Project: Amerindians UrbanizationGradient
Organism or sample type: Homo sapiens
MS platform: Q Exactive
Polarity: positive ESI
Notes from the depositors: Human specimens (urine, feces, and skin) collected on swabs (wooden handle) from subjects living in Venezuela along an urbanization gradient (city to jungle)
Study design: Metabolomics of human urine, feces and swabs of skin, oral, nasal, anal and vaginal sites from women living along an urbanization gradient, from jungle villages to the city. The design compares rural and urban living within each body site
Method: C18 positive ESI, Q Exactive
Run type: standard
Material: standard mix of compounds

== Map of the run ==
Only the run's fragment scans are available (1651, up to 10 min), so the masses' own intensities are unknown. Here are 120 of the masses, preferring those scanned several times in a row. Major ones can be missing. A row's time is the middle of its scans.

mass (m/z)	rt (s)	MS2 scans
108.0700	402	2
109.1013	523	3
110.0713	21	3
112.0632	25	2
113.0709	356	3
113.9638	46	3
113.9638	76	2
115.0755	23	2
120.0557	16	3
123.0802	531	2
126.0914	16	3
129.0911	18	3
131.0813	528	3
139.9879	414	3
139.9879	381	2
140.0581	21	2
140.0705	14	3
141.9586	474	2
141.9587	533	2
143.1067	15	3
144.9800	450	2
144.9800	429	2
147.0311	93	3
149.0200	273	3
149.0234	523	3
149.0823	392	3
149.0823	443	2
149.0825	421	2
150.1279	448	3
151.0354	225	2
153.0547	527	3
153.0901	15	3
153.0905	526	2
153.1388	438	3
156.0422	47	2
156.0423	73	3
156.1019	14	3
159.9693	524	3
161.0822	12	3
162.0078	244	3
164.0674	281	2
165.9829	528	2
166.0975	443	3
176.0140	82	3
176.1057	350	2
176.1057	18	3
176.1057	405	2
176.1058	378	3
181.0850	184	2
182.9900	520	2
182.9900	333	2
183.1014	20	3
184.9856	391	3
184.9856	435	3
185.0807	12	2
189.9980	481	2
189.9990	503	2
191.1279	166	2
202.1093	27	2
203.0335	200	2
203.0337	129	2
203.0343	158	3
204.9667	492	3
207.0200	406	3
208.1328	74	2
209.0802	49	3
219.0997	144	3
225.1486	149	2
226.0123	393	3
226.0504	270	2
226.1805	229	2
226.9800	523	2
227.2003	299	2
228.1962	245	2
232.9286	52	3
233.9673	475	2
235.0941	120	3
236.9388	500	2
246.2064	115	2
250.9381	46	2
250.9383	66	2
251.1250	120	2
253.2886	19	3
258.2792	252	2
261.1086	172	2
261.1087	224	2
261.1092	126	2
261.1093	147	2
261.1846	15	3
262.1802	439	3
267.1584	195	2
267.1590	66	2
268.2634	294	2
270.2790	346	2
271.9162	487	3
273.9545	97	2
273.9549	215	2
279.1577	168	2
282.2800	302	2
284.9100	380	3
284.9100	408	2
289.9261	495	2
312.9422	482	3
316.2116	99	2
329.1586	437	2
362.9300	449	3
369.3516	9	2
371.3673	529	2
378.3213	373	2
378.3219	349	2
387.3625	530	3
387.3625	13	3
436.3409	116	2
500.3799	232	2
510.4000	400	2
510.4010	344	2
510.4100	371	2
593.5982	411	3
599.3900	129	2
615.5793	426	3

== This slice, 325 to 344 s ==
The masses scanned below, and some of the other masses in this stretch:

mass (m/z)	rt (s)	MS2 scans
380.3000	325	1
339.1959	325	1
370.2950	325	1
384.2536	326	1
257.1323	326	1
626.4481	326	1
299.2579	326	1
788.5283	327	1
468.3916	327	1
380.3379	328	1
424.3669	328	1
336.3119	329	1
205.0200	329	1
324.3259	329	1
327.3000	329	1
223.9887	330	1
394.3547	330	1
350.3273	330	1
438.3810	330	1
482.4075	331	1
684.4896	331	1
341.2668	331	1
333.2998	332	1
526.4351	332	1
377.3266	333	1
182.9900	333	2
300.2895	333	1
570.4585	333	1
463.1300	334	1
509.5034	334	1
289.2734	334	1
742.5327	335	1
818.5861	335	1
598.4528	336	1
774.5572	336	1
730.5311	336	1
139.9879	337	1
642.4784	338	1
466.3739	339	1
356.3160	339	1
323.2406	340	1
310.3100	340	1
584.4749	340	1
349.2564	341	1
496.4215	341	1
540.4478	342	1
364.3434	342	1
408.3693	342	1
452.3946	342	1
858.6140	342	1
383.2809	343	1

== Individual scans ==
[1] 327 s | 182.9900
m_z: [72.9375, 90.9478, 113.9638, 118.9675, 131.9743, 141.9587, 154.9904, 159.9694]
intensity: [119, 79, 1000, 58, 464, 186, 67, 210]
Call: Likely inorganic or metal-containing ion. Confidence 0.80.

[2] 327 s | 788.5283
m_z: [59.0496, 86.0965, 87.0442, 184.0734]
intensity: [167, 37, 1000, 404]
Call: By mass alone: 87.0442 C4H7O2+, 59.0496 C3H7O+. No formula scored well. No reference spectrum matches.

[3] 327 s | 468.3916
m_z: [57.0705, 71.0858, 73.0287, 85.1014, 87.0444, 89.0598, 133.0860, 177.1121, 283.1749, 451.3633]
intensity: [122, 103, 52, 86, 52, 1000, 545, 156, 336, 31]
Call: Ion C24H54NO7+, likely [M+NH4]+ of C24H50O7; structure open. Confidence 0.76. Class: Organooxygen compounds.
Ranked candidates for C24H50O7 [M+NH4]+:
  Hexaethylene glycol monododecyl ether, CCCCCCCCCCCCOCCOCCOCCOCCOCCOCCO (0.14)
  CCCCCCCCCCC(C)OCCOCCOCCOCCOCCOCCO (in silico) (0.10)
  CC(C)CC(C)CC(CC(C)C)OCCOCCOCCOCCOCCOCCO (0.05)
  other (0.71)
Peaks:
  283.1749 C12H27O7+
  87.0444 C4H7O2+
  85.1014 C6H13+
  73.0287 C3H5O2+
  71.0858 C5H11+
  57.0705 C4H9+

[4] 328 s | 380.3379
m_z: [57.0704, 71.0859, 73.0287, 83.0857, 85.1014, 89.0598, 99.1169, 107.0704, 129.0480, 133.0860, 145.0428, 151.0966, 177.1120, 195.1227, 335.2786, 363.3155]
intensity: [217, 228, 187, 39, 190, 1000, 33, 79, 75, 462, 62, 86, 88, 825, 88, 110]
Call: [M+NH4]+ of C20H42O5; probably 3,6,9,12-Tetraoxatetracosan-1-ol, CCCCCCCCCCCCOCCOCCOCCOCCO or a near isomer. Confidence 0.79. Class: Organooxygen compounds.
Peaks:
  335.2786 C18H39O5+ (C2H7N lost)
  195.1227 C8H19O5+
  151.0966 C6H15O4+
  107.0704 C4H11O3+
  85.1014 C6H13+
  73.0287 C3H5O2+
  71.0859 C5H11+
  57.0704 C4H9+

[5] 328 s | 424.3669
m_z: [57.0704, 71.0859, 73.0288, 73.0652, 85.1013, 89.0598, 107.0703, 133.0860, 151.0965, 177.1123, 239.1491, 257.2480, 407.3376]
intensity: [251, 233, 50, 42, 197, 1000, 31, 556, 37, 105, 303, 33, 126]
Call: By mass alone: 89.0598 C4H9O2+, 85.1013 C6H13+, 73.0288 C3H5O2+, 71.0859 C5H11+, 57.0704 C4H9+. Often a marker: 89.0598 (polyethylene glycol unit); isomers are possible. No formula scored well. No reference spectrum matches.

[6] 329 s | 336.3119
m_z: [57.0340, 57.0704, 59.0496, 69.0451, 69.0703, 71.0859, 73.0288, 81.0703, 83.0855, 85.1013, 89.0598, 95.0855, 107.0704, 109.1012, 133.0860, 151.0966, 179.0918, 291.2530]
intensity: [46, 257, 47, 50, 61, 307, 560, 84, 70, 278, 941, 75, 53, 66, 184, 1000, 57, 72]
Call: [M+NH4]+ of C18H38O4; probably Triethylene Glycol Monododecyl Ether, CCCCCCCCCCCCOCCOCCOCCO or a near isomer. Confidence 0.76. Class: Organooxygen compounds.
Peaks:
  291.2530 C16H35O4+ (C2H7N lost)
  151.0966 C6H15O4+
  109.1012 C8H13+
  107.0704 C4H11O3+
  95.0855 C7H11+
  85.1013 C6H13+
  83.0855 C6H11+
  81.0703 C6H9+
  73.0288 C3H5O2+
  71.0859 C5H11+
  69.0703 C5H9+
  59.0496 C3H7O+
  57.0704 C4H9+
  57.0340 C3H5O+

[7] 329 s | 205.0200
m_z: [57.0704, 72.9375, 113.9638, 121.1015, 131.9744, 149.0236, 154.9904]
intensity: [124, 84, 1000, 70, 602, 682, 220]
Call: Likely inorganic or metal-containing ion. This scan alone may not settle the call. Confidence 0.78.

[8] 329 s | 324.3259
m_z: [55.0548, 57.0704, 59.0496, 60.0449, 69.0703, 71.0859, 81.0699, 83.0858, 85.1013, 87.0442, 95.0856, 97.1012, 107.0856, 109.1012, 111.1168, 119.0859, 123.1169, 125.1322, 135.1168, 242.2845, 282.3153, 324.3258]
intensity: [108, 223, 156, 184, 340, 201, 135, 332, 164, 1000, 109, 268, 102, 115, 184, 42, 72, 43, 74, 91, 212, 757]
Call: Best ion formula, uncertain: C21H42NO+. This ion alone may not settle the call. Confidence 0.59.
Peaks:
  324.3258 precursor
  282.3153 C19H40N+ (C2H2O lost)
  242.2845 C16H36N+ (C5H6O lost)
  135.1168 C10H15+
  125.1322 C9H17+
  123.1169 C9H15+
  119.0859 C9H11+
  111.1168 C8H15+
  109.1012 C8H13+
  107.0856 C8H11+
  97.1012 C7H13+
  95.0856 C7H11+
  85.1013 C6H13+
  83.0858 C6H11+
  81.0699 C6H9+
  71.0859 C5H11+
  69.0703 C5H9+
  60.0449 C2H6NO+
  59.0496 C3H7O+
  57.0704 C4H9+
  55.0548 C4H7+

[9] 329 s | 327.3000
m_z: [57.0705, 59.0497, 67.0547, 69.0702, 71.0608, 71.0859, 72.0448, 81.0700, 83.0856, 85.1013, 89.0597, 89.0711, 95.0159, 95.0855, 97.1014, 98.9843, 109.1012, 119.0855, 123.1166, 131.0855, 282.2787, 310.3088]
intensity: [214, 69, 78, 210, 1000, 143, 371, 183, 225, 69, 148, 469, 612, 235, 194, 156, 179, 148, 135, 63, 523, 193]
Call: Ion C19H39N2O2+, likely [M+H]+ of C19H38N2O2; structure open. This scan alone may not settle the call. Confidence 0.74.
Peaks:
  282.2787 C18H36NO+ (CH3NO lost)
  131.0855 C10H11+
  123.1166 C9H15+
  119.0855 C9H11+
  109.1012 C8H13+
  97.1014 C7H13+
  95.0855 C7H11+
  89.0711 C3H9N2O+
  85.1013 C6H13+
  83.0856 C6H11+
  81.0700 C6H9+
  72.0448 C3H6NO+
  71.0859 C5H11+
  71.0608 C3H7N2+
  69.0702 C5H9+
  67.0547 C5H7+
  59.0497 C3H7O+
  57.0705 C4H9+

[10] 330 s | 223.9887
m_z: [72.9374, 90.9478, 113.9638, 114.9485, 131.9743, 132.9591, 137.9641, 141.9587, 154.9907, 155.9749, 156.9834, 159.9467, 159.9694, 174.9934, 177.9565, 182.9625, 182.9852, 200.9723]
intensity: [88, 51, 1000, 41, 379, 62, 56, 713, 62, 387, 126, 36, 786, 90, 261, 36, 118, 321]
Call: Likely inorganic or metal-containing ion. Confidence 0.80.

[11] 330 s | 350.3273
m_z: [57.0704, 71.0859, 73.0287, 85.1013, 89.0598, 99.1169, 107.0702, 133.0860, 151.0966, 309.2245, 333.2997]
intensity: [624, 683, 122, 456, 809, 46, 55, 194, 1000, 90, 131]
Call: [M+NH4]+ of C19H40O4; a weak lead is 2-[2-(2-tridecoxyethoxy)ethoxy]ethanol, CCCCCCCCCCCCCOCCOCCOCCO or something close to it. Confidence 0.59. Class: Organooxygen compounds.
Peaks:
  333.2997 C19H41O4+ (NH3 lost)
  151.0966 C6H15O4+
  107.0702 C4H11O3+
  99.1169 C7H15+
  85.1013 C6H13+
  73.0287 C3H5O2+
  71.0859 C5H11+
  57.0704 C4H9+

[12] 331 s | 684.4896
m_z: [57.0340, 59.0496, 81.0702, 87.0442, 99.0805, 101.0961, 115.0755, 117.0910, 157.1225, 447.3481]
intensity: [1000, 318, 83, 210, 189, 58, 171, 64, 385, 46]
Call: Best ion formula, uncertain: C34H70NO12+. Confidence 0.79.
Peaks:
  157.1225 C9H17O2+
  117.0910 C6H13O2+
  115.0755 C6H11O2+
  101.0961 C6H13O+
  99.0805 C6H11O+
  87.0442 C4H7O2+
  81.0702 C6H9+
  59.0496 C3H7O+
  57.0340 C3H5O+

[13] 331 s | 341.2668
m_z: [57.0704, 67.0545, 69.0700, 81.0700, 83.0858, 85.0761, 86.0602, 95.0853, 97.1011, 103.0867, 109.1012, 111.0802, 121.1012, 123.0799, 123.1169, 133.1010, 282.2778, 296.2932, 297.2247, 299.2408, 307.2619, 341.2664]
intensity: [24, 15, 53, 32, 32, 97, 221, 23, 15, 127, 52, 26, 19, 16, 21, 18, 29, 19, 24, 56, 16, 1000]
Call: Comes out with scan 6, and together they fit one molecule, C18H38O4, as [M+NH4]+ there and [M+Na]+ here. Going by this scan only: By mass alone: 133.1010 C10H13+, 123.1169 C9H15+, 121.1012 C9H13+, 109.1012 C8H13+, 103.0867 C4H11N2O+, 97.1011 C7H13+, 95.0853 C7H11+, 86.0602 C4H8NO+, 85.0761 C4H9N2+, 83.0858 C6H11+, 81.0700 C6H9+, 69.0700 C5H9+, 67.0545 C5H7+, 57.0704 C4H9+. No formula scored well. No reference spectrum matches.

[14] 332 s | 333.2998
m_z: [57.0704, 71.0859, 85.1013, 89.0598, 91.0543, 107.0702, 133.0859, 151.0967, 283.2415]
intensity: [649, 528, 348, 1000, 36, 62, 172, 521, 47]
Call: Comes out with scan 11, and the two masses fit one molecule, C19H40O4, as [M+NH4]+ there and [M+H]+ here. [M+H]+ of C19H40O4; a weak lead is 2-[2-(2-tridecoxyethoxy)ethoxy]ethanol, CCCCCCCCCCCCCOCCOCCOCCO or something close to it. Confidence 0.65. Class: Organooxygen compounds.
Peaks:
  151.0967 C6H15O4+
  107.0702 C4H11O3+
  85.1013 C6H13+
  71.0859 C5H11+
  57.0704 C4H9+

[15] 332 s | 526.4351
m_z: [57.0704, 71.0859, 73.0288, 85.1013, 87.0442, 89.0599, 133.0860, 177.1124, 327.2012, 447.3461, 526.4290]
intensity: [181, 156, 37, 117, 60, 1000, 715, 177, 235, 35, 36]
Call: [M+NH4]+ of C27H56O8; a weak lead is CCCCCCCCCCCCCOCCOCCOCCOCCOCCOCCOCCO or something close to it. Confidence 0.70. Class: Organooxygen compounds.
Peaks:
  526.4290 precursor
  327.2012 C14H31O8+
  87.0442 C4H7O2+
  85.1013 C6H13+
  71.0859 C5H11+
  57.0704 C4H9+

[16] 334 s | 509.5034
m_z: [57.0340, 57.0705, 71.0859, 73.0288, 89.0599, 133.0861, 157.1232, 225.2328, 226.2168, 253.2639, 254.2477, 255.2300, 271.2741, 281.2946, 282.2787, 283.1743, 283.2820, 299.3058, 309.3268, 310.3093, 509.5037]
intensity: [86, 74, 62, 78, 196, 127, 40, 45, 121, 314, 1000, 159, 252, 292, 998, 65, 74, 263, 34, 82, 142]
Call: [M+H]+ of C32H64N2O2; probably N-[2-(tetradecanoylamino)ethyl]hexadecanamide, CCCCCCCCCCCCCCCC(=O)NCCNC(=O)CCCCCCCCCCCCC or a near isomer. Confidence 0.78.
Peaks:
  509.5037 precursor
  310.3093 C20H40NO+
  299.3058 C18H39N2O+
  282.2787 C18H36NO+
  281.2946 C18H37N2+
  271.2741 C16H35N2O+
  254.2477 C16H32NO+
  253.2639 C16H33N2+
  226.2168 C14H28NO+
  225.2328 C14H29N2+
  157.1232 C9H17O2+
  73.0288 C3H5O2+
  71.0859 C5H11+
  57.0705 C4H9+
  57.0340 C3H5O+

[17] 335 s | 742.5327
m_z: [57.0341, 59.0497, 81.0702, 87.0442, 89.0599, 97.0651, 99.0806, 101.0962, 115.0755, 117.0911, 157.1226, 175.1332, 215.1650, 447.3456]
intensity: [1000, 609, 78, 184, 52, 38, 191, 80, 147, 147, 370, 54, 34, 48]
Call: By mass alone: 157.1226 C9H17O2+, 115.0755 C6H11O2+, 99.0806 C6H11O+, 89.0599 C4H9O2+, 87.0442 C4H7O2+, 81.0702 C6H9+, 59.0497 C3H7O+, 57.0341 C3H5O+. Candidate ion formulas, none certain: C37H76NO13+ 0.33. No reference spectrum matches.

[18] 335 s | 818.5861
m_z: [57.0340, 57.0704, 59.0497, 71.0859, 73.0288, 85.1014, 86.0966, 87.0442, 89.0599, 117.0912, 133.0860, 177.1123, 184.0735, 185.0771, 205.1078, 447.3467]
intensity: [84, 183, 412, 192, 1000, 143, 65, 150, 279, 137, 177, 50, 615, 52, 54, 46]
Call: By mass alone: 117.0912 C6H13O2+, 89.0599 C4H9O2+, 87.0442 C4H7O2+, 86.0966 C5H12N+, 85.1014 C6H13+, 73.0288 C3H5O2+, 71.0859 C5H11+, 59.0497 C3H7O+, 57.0704 C4H9+, 57.0340 C3H5O+. Often a marker: 89.0599 (polyethylene glycol unit); isomers are possible. No formula scored well. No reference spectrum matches.

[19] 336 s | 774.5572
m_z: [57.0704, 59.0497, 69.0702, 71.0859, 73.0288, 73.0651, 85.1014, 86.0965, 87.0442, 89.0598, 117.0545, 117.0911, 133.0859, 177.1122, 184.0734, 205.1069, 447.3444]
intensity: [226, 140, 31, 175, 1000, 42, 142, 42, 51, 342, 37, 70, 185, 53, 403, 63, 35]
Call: By mass alone: 117.0911 C6H13O2+, 89.0598 C4H9O2+, 87.0442 C4H7O2+, 85.1014 C6H13+, 73.0288 C3H5O2+, 71.0859 C5H11+, 59.0497 C3H7O+, 57.0704 C4H9+. Often a marker: 89.0598 (polyethylene glycol unit); isomers are possible. No formula scored well. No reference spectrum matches.

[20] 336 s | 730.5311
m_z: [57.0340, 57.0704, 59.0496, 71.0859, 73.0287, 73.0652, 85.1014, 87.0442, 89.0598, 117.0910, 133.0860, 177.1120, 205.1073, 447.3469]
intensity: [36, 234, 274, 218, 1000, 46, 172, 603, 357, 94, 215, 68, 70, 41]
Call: Ion C36H76NO13+, likely [M+NH4]+ of C36H72O13; structure open. This scan alone may not settle the call. Confidence 0.74.
Ranked candidates for C36H72O13 [M+NH4]+:
  CCCCCCCCCCCCCC(=O)OCCOCCOCCOCCOCCOCCOCCOCCOCCOCCOCCO (0.44)
  other (0.56)
Peaks:
  205.1073 C9H17O5+
  177.1120 C8H17O4+
  133.0860 C6H13O3+
  117.0910 C6H13O2+
  89.0598 C4H9O2+
  87.0442 C4H7O2+
  85.1014 C6H13+
  73.0652 C4H9O+
  73.0287 C3H5O2+
  71.0859 C5H11+
  59.0496 C3H7O+
  57.0704 C4H9+

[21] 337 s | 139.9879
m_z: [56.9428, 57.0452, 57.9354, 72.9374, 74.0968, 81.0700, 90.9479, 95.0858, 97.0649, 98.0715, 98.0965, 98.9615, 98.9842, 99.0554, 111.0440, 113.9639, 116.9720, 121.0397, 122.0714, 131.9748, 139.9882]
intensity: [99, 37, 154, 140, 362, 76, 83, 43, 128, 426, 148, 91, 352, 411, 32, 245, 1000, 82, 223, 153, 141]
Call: Likely inorganic or metal-containing ion. This scan alone may not settle the call. Confidence 0.78.

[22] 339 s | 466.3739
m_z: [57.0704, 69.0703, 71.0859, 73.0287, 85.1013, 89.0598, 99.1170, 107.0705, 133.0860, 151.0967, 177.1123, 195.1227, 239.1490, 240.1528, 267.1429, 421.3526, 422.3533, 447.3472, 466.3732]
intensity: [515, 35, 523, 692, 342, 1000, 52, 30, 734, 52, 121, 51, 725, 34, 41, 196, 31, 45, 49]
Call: Ion C24H52NO7+, likely [M+NH4]+ of C24H48O7; structure open. Confidence 0.90. Class: Carboxylic acids and derivatives.
Ranked candidates for C24H48O7 [M+NH4]+:
  CCCCCCCCCCCCCC(=O)OCCOCCOCCOCCOCCO (0.07)
  CCCCCCCCCCCCCOCCOCCOCCOCCOCCOC=O (in silico) (0.07)
  CCCCCCCCCCCCOCCOCCOCCOCCOCCOC(C)=O (0.04)
  other (0.82)
Peaks:
  466.3732 precursor
  421.3526 C23H49O6+ (CH3NO lost)
  267.1429 C11H23O7+
  239.1490 C10H23O6+
  195.1227 C8H19O5+
  151.0967 C6H15O4+
  99.1170 C7H15+
  85.1013 C6H13+
  73.0287 C3H5O2+
  71.0859 C5H11+
  57.0704 C4H9+

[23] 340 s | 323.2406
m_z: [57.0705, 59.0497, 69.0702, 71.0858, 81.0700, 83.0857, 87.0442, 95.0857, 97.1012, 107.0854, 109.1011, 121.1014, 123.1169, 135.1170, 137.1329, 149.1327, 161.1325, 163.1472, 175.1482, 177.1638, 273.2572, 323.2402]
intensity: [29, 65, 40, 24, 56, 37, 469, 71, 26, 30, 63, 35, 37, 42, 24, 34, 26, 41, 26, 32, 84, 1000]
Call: By mass alone: 161.1325 C12H17+, 149.1327 C11H17+, 137.1329 C10H17+, 135.1170 C10H15+, 123.1169 C9H15+, 121.1014 C9H13+, 109.1011 C8H13+, 107.0854 C8H11+, 97.1012 C7H13+, 95.0857 C7H11+, 87.0442 C4H7O2+, 83.0857 C6H11+, 81.0700 C6H9+, 71.0858 C5H11+, 69.0702 C5H9+, 59.0497 C3H7O+, 57.0705 C4H9+. No formula scored well. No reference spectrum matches.

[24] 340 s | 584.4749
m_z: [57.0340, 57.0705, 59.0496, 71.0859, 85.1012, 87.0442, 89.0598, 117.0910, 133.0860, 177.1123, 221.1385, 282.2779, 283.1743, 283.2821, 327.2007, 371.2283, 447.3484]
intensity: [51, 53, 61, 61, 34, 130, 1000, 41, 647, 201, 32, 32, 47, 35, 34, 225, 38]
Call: [M+NH4]+ of C30H62O9; a weak lead is CCCCCCCCCCCCCCOCCOCCOCCOCCOCCOCCOCCOCCO or something close to it. Confidence 0.62. Class: Organooxygen compounds.
Peaks:
  371.2283 C16H35O9+
  283.1743 C12H27O7+
  177.1123 C8H17O4+
  133.0860 C6H13O3+
  117.0910 C6H13O2+
  89.0598 C4H9O2+
  87.0442 C4H7O2+
  71.0859 C5H11+
  59.0496 C3H7O+
  57.0705 C4H9+
  57.0340 C3H5O+

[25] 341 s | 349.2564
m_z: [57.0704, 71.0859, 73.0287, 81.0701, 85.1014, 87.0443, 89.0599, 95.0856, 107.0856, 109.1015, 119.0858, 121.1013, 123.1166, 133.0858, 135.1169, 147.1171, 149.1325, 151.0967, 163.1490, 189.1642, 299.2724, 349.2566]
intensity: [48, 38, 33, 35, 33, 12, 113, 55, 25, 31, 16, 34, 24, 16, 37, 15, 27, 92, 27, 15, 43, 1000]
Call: By mass alone: 163.1490 C12H19+, 149.1325 C11H17+, 147.1171 C11H15+, 135.1169 C10H15+, 123.1166 C9H15+, 121.1013 C9H13+, 119.0858 C9H11+, 109.1015 C8H13+, 107.0856 C8H11+, 95.0856 C7H11+, 89.0599 C4H9O2+, 87.0443 C4H7O2+, 85.1014 C6H13+, 81.0701 C6H9+, 73.0287 C3H5O2+, 71.0859 C5H11+, 57.0704 C4H9+. Often a marker: 89.0599 (polyethylene glycol unit); isomers are possible. No formula scored well. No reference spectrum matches.

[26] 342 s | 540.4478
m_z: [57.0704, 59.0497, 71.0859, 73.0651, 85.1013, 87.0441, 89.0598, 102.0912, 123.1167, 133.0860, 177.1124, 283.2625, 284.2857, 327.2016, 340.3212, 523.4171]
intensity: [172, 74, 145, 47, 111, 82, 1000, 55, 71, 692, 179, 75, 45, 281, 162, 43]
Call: [M+NH4]+ of C28H58O8; a weak lead is CCCCCCCCCCCCCCOCCOCCOCCOCCOCCOCCOCCO or something close to it. Confidence 0.58. Class: Organooxygen compounds.
Peaks:
  327.2016 C14H31O8+
  283.2625 C18H35O2+
  123.1167 C9H15+
  87.0441 C4H7O2+
  85.1013 C6H13+
  73.0651 C4H9O+
  71.0859 C5H11+
  59.0497 C3H7O+
  57.0704 C4H9+

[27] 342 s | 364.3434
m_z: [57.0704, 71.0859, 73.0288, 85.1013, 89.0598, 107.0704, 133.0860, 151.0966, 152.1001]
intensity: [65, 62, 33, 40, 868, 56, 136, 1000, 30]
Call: [M+NH4]+ of C20H42O4; a weak lead is 2-[2-(2-tetradecoxyethoxy)ethoxy]ethanol, CCCCCCCCCCCCCCOCCOCCOCCO or something close to it. Confidence 0.59. Class: Organooxygen compounds.
Peaks:
  151.0966 C6H15O4+
  107.0704 C4H11O3+
  71.0859 C5H11+
  57.0704 C4H9+

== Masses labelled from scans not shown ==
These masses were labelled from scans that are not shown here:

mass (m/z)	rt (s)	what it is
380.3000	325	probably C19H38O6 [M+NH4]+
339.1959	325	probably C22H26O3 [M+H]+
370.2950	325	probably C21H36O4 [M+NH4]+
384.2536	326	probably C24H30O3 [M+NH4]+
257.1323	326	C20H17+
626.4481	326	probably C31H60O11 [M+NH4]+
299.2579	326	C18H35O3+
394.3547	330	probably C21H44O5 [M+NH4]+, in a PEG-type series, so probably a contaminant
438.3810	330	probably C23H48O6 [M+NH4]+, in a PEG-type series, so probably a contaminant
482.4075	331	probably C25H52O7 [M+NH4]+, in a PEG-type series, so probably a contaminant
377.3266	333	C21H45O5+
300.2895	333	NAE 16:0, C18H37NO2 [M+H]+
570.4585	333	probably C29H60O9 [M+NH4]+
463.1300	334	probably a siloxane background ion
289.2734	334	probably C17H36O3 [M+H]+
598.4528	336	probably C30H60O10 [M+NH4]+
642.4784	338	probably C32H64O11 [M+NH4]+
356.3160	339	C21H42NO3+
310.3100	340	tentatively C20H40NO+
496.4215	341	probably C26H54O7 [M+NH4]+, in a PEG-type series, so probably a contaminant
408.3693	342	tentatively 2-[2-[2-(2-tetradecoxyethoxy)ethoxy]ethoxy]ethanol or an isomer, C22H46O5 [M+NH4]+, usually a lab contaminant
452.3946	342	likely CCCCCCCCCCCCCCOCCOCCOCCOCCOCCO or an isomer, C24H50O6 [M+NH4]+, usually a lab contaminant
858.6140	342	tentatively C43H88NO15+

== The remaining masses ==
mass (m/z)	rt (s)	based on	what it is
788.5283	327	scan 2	no label
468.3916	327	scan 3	probably C24H50O7 [M+NH4]+
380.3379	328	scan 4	likely 3,6,9,12-Tetraoxatetracosan-1-ol or an isomer, C20H42O5 [M+NH4]+, usually a lab contaminant
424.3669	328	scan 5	no label
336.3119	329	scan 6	likely Triethylene Glycol Monododecyl Ether or an isomer, C18H38O4 [M+NH4]+, usually a lab contaminant
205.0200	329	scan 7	probably an inorganic or metal-containing ion
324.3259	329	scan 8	tentatively C21H42NO+
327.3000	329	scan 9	probably C19H38N2O2 [M+H]+
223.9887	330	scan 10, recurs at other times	probably an inorganic or metal-containing ion (perhaps background, or a peak's tail)
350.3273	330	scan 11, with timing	probably [M+NH4]+ of the molecule that gives 333.2998 (tentatively 2-[2-(2-tridecoxyethoxy)ethoxy]ethanol or an isomer), usually a lab contaminant
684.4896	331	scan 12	tentatively C34H70NO12+
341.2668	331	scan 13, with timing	probably [M+Na]+ of the molecule that gives 336.3119 (likely Triethylene Glycol Monododecyl Ether or an isomer), usually a lab contaminant
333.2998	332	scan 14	tentatively 2-[2-(2-tridecoxyethoxy)ethoxy]ethanol or an isomer, C19H40O4 [M+H]+, usually a lab contaminant
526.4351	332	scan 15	tentatively CCCCCCCCCCCCCOCCOCCOCCOCCOCCOCCOCCO or an isomer, C27H56O8 [M+NH4]+, usually a lab contaminant
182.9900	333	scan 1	probably an inorganic or metal-containing ion
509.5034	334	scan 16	likely N-[2-(tetradecanoylamino)ethyl]hexadecanamide or an isomer, C32H64N2O2 [M+H]+, usually a lab contaminant
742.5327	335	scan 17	no label
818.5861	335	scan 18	no label
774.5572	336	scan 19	no label
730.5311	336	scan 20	probably C36H72O13 [M+NH4]+
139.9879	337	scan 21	probably an inorganic or metal-containing ion
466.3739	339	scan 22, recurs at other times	probably C24H48O7 [M+NH4]+ (perhaps background, or a peak's tail)
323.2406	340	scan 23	no label
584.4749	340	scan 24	tentatively CCCCCCCCCCCCCCOCCOCCOCCOCCOCCOCCOCCOCCO or an isomer, C30H62O9 [M+NH4]+, usually a lab contaminant
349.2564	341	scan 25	no label
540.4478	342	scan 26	tentatively CCCCCCCCCCCCCCOCCOCCOCCOCCOCCOCCOCCO or an isomer, C28H58O8 [M+NH4]+, usually a lab contaminant
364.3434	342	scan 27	tentatively 2-[2-(2-tetradecoxyethoxy)ethoxy]ethanol or an isomer, C20H42O4 [M+NH4]+, usually a lab contaminant
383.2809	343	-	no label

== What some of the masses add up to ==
- At 329 s, 2 masses probably come from one molecule, likely Triethylene Glycol Monododecyl Ether or an isomer (C18H38O4), usually a lab contaminant: 336.3119 [M+NH4]+ and 341.2668 [M+Na]+.
- At 332 s, 2 masses probably come from one molecule, tentatively 2-[2-(2-tridecoxyethoxy)ethoxy]ethanol or an isomer (C19H40O4), usually a lab contaminant: 333.2998 [M+H]+ and 350.3273 [M+NH4]+.